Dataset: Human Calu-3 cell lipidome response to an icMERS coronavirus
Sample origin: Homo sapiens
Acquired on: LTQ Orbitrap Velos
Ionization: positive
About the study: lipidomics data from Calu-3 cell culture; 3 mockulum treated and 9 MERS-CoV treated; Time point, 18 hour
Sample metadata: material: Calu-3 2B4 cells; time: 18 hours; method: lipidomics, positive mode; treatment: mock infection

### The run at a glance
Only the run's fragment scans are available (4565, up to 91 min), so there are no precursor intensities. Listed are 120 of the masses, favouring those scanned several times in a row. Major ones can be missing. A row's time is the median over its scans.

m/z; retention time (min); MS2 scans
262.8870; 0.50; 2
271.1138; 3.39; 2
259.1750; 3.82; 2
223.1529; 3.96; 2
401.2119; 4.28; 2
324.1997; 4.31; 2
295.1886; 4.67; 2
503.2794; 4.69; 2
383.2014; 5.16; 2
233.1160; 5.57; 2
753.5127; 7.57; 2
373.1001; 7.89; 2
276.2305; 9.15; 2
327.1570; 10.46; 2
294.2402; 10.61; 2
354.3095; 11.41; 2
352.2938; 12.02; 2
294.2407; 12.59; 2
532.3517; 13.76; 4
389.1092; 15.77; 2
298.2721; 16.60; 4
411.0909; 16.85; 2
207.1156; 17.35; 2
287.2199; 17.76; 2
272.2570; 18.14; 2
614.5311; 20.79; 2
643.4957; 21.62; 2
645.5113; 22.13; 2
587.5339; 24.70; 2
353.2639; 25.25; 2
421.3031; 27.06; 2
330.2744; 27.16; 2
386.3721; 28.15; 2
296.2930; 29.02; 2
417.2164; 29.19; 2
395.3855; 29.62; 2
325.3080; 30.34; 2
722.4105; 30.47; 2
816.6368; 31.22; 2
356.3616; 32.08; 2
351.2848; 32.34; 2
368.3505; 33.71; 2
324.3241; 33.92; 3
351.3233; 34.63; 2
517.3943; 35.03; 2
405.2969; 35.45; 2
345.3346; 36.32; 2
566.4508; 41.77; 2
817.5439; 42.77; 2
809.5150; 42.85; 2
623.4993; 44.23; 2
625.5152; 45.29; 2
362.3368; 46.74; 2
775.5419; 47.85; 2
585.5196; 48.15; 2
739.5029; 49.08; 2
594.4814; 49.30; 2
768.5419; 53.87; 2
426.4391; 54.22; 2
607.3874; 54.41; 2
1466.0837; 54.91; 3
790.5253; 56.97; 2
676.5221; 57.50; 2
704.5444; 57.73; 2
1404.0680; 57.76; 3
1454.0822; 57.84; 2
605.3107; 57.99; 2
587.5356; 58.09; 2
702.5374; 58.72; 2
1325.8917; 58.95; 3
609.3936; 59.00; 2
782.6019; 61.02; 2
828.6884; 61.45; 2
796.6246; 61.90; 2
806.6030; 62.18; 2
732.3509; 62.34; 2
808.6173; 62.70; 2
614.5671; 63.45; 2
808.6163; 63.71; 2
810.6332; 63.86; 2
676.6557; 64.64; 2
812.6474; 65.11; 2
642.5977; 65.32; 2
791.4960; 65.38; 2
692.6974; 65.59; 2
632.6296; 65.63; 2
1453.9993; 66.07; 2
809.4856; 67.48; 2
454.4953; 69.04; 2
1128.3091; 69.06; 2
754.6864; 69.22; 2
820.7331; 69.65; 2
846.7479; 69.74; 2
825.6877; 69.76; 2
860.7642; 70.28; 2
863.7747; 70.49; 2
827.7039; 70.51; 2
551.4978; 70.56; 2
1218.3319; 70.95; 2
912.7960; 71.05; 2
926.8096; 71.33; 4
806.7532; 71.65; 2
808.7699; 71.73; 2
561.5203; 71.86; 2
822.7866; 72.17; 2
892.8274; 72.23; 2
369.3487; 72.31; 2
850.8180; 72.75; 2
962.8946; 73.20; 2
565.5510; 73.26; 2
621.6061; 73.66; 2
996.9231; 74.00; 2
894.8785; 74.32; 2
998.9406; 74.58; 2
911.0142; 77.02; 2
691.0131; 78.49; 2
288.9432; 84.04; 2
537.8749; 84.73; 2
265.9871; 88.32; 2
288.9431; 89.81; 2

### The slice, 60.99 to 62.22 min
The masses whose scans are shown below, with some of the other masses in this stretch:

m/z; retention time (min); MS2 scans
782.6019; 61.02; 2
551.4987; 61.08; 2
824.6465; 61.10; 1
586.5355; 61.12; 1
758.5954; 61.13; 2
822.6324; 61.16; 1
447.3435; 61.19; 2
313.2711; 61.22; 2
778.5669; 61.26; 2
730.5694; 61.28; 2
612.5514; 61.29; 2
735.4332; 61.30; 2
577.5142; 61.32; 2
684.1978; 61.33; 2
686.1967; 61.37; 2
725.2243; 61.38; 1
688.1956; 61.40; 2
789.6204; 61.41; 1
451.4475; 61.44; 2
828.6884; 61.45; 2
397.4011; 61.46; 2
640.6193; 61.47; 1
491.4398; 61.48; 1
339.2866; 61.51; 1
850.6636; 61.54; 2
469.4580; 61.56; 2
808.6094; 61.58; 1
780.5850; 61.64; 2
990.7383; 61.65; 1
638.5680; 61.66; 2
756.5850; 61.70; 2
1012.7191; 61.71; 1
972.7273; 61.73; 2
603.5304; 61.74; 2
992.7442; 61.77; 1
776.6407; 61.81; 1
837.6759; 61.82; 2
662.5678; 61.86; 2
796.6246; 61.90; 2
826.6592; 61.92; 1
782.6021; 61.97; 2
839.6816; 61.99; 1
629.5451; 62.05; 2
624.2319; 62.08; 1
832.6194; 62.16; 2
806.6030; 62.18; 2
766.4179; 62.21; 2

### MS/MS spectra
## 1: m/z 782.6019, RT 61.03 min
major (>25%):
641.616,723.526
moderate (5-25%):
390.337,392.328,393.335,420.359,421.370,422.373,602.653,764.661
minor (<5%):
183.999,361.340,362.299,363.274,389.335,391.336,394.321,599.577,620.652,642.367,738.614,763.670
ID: Ion formula probably C45H85NO7P+. Class: Glycerophospholipids. This scan alone may not settle the call.
Peak formulas, by exact mass:
  390.337: C25H44NO2+
  392.328: C21H47NO3P+
  393.335: C25H45O3+
  420.359: C23H51NO3P+
  421.370: C30H47N+•
  422.373: C23H53NO3P+
  599.577: C41H75O2+ loss of C4H10NO5P

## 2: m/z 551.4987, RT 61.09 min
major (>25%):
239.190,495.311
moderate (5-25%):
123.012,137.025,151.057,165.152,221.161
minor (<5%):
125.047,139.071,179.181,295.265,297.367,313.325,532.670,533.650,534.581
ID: Composition C35H67O4+; not identified further. This scan alone may not settle the call.

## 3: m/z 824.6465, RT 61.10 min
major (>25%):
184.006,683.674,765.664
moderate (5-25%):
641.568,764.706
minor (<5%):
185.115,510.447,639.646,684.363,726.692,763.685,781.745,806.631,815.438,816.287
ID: Composition C48H91NO7P+; not identified further. This scan alone may not settle the call.

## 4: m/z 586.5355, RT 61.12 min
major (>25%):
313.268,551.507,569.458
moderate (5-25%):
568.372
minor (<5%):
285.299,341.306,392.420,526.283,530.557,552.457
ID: Composition C35H72NO5+; not identified further. Some main peaks are unassigned, so the spectrum may be mixed.

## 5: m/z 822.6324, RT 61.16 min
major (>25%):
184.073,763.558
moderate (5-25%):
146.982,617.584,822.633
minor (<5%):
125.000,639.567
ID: Tentatively the lipid PC O-40:5 (C48H88NO7P, [M+H]+). This scan alone may not settle the call.
Peak formulas, by exact mass:
  184.073: C5H15NO4P+
  617.584: C41H77O3+
  639.567: C43H75O3+ loss of C5H14NO4P
  763.558: C45H80O7P+ loss of C3H9N
  822.633: C48H89NO7P+ (precursor)

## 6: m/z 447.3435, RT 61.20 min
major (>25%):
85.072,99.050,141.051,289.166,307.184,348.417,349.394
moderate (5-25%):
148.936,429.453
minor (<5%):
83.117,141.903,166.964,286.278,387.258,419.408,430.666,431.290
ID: Ion formula probably C28H47O4+. This scan alone may not settle the call. Some main peaks are unassigned, so the spectrum may be mixed.

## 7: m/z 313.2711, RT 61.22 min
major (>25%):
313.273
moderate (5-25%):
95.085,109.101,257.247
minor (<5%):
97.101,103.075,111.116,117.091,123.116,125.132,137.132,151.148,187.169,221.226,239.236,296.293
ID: Composition C19H37O3+; not identified further. Class: Glycerolipids.
Peak formulas, by exact mass:
  95.085: C7H11+
  97.101: C7H13+
  103.075: C5H11O2+
  109.101: C8H13+
  111.116: C8H15+
  117.091: C6H13O2+ loss of C13H24O
  123.116: C9H15+ loss of C10H22O3
  125.132: C9H17+ loss of C10H20O3
  137.132: C10H17+ loss of C9H20O3
  151.148: C11H19+ loss of C8H18O3
  187.169: C11H23O2+ loss of C8H14O
  221.226: C16H29+ loss of C3H8O3
  239.236: C16H31O+ loss of C3H6O2
  257.247: C16H33O2+ loss of C3H4O
  313.273: C19H37O3+ (precursor)

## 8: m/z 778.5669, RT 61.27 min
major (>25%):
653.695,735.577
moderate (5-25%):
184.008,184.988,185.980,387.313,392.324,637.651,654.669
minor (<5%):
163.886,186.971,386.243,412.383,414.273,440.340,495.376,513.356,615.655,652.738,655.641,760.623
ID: Ion formula probably C43H82NNaO7P+. This scan alone may not settle the call. Some main peaks are unassigned, so the spectrum may be mixed.

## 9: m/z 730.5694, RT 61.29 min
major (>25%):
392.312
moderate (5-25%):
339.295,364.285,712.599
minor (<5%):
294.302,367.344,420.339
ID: Ion formula probably C41H81NO7P+.

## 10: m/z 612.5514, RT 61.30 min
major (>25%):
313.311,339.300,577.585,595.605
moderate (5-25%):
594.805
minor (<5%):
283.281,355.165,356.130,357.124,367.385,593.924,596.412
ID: Ion formula probably C37H74NO5+. This scan alone may not settle the call. Some main peaks are unassigned, so the spectrum may be mixed.

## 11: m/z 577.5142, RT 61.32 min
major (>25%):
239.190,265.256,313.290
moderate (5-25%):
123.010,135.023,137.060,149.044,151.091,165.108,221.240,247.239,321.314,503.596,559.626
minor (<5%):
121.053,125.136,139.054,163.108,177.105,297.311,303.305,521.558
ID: Ion formula probably C37H69O4+.

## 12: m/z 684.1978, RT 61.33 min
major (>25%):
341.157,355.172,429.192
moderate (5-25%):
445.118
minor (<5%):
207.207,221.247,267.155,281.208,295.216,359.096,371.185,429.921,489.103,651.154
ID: Likely siloxane background ion. This scan alone may not settle the call.

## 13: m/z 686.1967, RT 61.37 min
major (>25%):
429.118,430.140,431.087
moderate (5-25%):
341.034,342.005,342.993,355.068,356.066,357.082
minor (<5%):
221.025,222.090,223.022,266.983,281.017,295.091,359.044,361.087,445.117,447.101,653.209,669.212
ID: Likely siloxane background ion. This scan alone may not settle the call.

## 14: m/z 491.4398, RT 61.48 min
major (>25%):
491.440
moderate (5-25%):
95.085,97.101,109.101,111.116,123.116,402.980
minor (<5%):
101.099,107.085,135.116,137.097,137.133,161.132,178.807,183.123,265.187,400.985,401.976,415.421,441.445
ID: Ion formula probably C30H60NaO3+. This ion alone may not settle the call.
Peak formulas, by exact mass:
  95.085: C7H11+
  97.101: C7H13+
  107.085: C8H11+
  109.101: C8H13+
  111.116: C8H15+
  123.116: C9H15+
  135.116: C10H15+
  137.133: C10H17+
  161.132: C12H17+
  491.440: C30H60NaO3+ (precursor)

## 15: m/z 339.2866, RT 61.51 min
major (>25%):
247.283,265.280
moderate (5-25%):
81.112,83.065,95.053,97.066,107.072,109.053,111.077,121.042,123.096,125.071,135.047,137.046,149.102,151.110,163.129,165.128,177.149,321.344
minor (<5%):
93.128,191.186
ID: Ion formula probably C21H39O3+. This scan alone may not settle the call. Some main peaks are unassigned, so the spectrum may be mixed.

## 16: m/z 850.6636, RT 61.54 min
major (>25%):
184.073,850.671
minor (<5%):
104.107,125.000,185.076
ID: C50H93NO7P+; most likely C50H92NO7P as [M+H]+. No structure assigned.
Peak formulas, by exact mass:
  184.073: C5H15NO4P+
  850.671: C50H93NO7P+ (precursor)

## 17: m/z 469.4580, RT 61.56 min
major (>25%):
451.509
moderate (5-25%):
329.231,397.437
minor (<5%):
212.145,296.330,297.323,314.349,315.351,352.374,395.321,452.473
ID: Ion formula probably C30H61O3+. This ion alone may not settle the call.

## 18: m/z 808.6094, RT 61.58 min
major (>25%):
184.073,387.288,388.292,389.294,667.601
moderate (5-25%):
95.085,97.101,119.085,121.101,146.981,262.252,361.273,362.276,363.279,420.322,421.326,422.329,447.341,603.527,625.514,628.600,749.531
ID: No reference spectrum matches. No formula scored well. Low-mass fragments fit 121.101 C9H13+, 119.085 C9H11+, 97.101 C7H13+, 95.085 C7H11+.

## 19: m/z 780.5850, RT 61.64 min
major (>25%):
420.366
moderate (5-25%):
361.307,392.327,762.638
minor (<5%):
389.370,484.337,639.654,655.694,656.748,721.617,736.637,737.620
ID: Ion formula probably C45H83NO7P+. This scan alone may not settle the call.

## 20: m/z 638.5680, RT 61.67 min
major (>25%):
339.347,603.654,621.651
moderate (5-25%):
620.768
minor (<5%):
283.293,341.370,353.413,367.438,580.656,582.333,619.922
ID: Ion formula probably C39H76NO5+. This scan alone may not settle the call. Some main peaks are unassigned, so the spectrum may be mixed.

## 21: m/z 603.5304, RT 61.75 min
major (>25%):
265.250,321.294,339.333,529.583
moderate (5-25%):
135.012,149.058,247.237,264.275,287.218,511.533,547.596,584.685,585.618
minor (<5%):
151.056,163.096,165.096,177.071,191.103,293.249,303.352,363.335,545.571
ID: Composition C39H71O4+; not identified further. This scan alone may not settle the call.

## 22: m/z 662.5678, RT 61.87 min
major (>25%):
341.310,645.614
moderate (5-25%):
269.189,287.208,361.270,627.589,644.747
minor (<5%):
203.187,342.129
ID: Composition C41H76NO5+; not identified further. This scan alone may not settle the call.

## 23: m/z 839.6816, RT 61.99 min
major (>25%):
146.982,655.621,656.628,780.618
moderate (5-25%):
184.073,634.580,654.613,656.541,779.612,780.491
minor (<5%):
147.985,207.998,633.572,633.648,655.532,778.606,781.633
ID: Ion formula probably C47H95N2NaO6P+. The selected precursor is its M+2 isotope peak.

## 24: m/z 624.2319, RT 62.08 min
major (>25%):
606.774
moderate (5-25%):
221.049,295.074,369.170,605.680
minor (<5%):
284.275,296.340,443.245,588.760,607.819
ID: Likely siloxane background ion. This scan alone may not settle the call.

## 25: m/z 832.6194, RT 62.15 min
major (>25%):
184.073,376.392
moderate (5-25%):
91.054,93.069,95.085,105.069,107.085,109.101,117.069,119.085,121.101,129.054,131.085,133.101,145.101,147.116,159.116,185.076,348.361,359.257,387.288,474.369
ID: Ion formula probably C49H87NO7P+.
Peak formulas, by exact mass:
  91.054: C7H7+
  93.069: C7H9+
  95.085: C7H11+
  105.069: C8H9+
  107.085: C8H11+
  109.101: C8H13+
  117.069: C9H9+
  119.085: C9H11+
  121.101: C9H13+
  129.054: C6H9O3+
  131.085: C10H11+
  133.101: C10H13+
  145.101: C11H13+
  147.116: C11H15+
  159.116: C12H15+
  184.073: C5H15NO4P+
  348.361: C24H46N+
  359.257: C23H35O3+
  376.392: C26H50N+
  387.288: C25H39O3+
  474.369: C26H53NO4P+

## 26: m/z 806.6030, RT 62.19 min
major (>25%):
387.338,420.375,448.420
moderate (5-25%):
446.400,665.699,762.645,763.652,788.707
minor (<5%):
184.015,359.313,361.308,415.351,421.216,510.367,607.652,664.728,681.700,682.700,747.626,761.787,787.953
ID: Composition C47H85NO7P+; not identified further. Class: Glycerophospholipids. This scan alone may not settle the call.
Peak formulas, by exact mass:
  359.313: C21H43O4+
  446.400: C29H52NO2+

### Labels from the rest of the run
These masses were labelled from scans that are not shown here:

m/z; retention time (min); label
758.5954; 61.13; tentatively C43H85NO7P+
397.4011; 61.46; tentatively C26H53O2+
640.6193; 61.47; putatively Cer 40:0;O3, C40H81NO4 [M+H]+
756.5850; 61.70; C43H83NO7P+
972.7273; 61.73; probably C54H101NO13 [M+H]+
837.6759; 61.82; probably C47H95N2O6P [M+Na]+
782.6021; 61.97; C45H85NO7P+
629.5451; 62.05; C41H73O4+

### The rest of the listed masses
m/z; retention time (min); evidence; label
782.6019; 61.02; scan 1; tentatively C45H85NO7P+
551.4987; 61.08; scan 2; probably C35H67O4+
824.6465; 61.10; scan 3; probably C48H91NO7P+
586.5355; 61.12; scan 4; probably C35H72NO5+ (the spectrum may be mixed)
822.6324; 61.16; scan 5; tentatively PC O-40:5, C48H88NO7P [M+H]+
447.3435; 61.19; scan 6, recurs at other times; tentatively C28H47O4+ (the spectrum may be mixed) (perhaps background, or a peak's tail)
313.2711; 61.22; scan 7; C19H37O3+
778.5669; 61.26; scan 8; tentatively C43H82NNaO7P+ (the spectrum may be mixed)
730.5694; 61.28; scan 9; tentatively C41H81NO7P+
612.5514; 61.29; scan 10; tentatively C37H74NO5+ (the spectrum may be mixed)
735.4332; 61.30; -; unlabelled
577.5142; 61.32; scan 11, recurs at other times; tentatively C37H69O4+ (perhaps background, or a peak's tail)
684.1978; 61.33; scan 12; probably a siloxane background ion
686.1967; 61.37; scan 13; probably a siloxane background ion
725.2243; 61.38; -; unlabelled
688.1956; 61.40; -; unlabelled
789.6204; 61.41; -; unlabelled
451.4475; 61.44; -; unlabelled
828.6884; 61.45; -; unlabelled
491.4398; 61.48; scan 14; tentatively C30H60NaO3+
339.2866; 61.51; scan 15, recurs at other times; tentatively C21H39O3+ (the spectrum may be mixed) (perhaps background, or a peak's tail)
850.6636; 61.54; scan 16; probably C50H92NO7P [M+H]+
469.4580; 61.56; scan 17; tentatively C30H61O3+
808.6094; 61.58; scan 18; unlabelled
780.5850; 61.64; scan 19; tentatively C45H83NO7P+
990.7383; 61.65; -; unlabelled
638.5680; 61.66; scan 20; tentatively C39H76NO5+ (the spectrum may be mixed)
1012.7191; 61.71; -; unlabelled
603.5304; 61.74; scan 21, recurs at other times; probably C39H71O4+ (perhaps background, or a peak's tail)
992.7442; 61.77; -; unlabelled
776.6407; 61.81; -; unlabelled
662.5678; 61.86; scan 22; probably C41H76NO5+
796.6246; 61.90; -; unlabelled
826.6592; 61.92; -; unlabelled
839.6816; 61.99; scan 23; perhaps an isotope peak of C47H95N2NaO6P+
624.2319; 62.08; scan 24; probably a siloxane background ion
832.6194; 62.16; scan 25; tentatively C49H87NO7P+
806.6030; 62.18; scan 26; probably C47H85NO7P+
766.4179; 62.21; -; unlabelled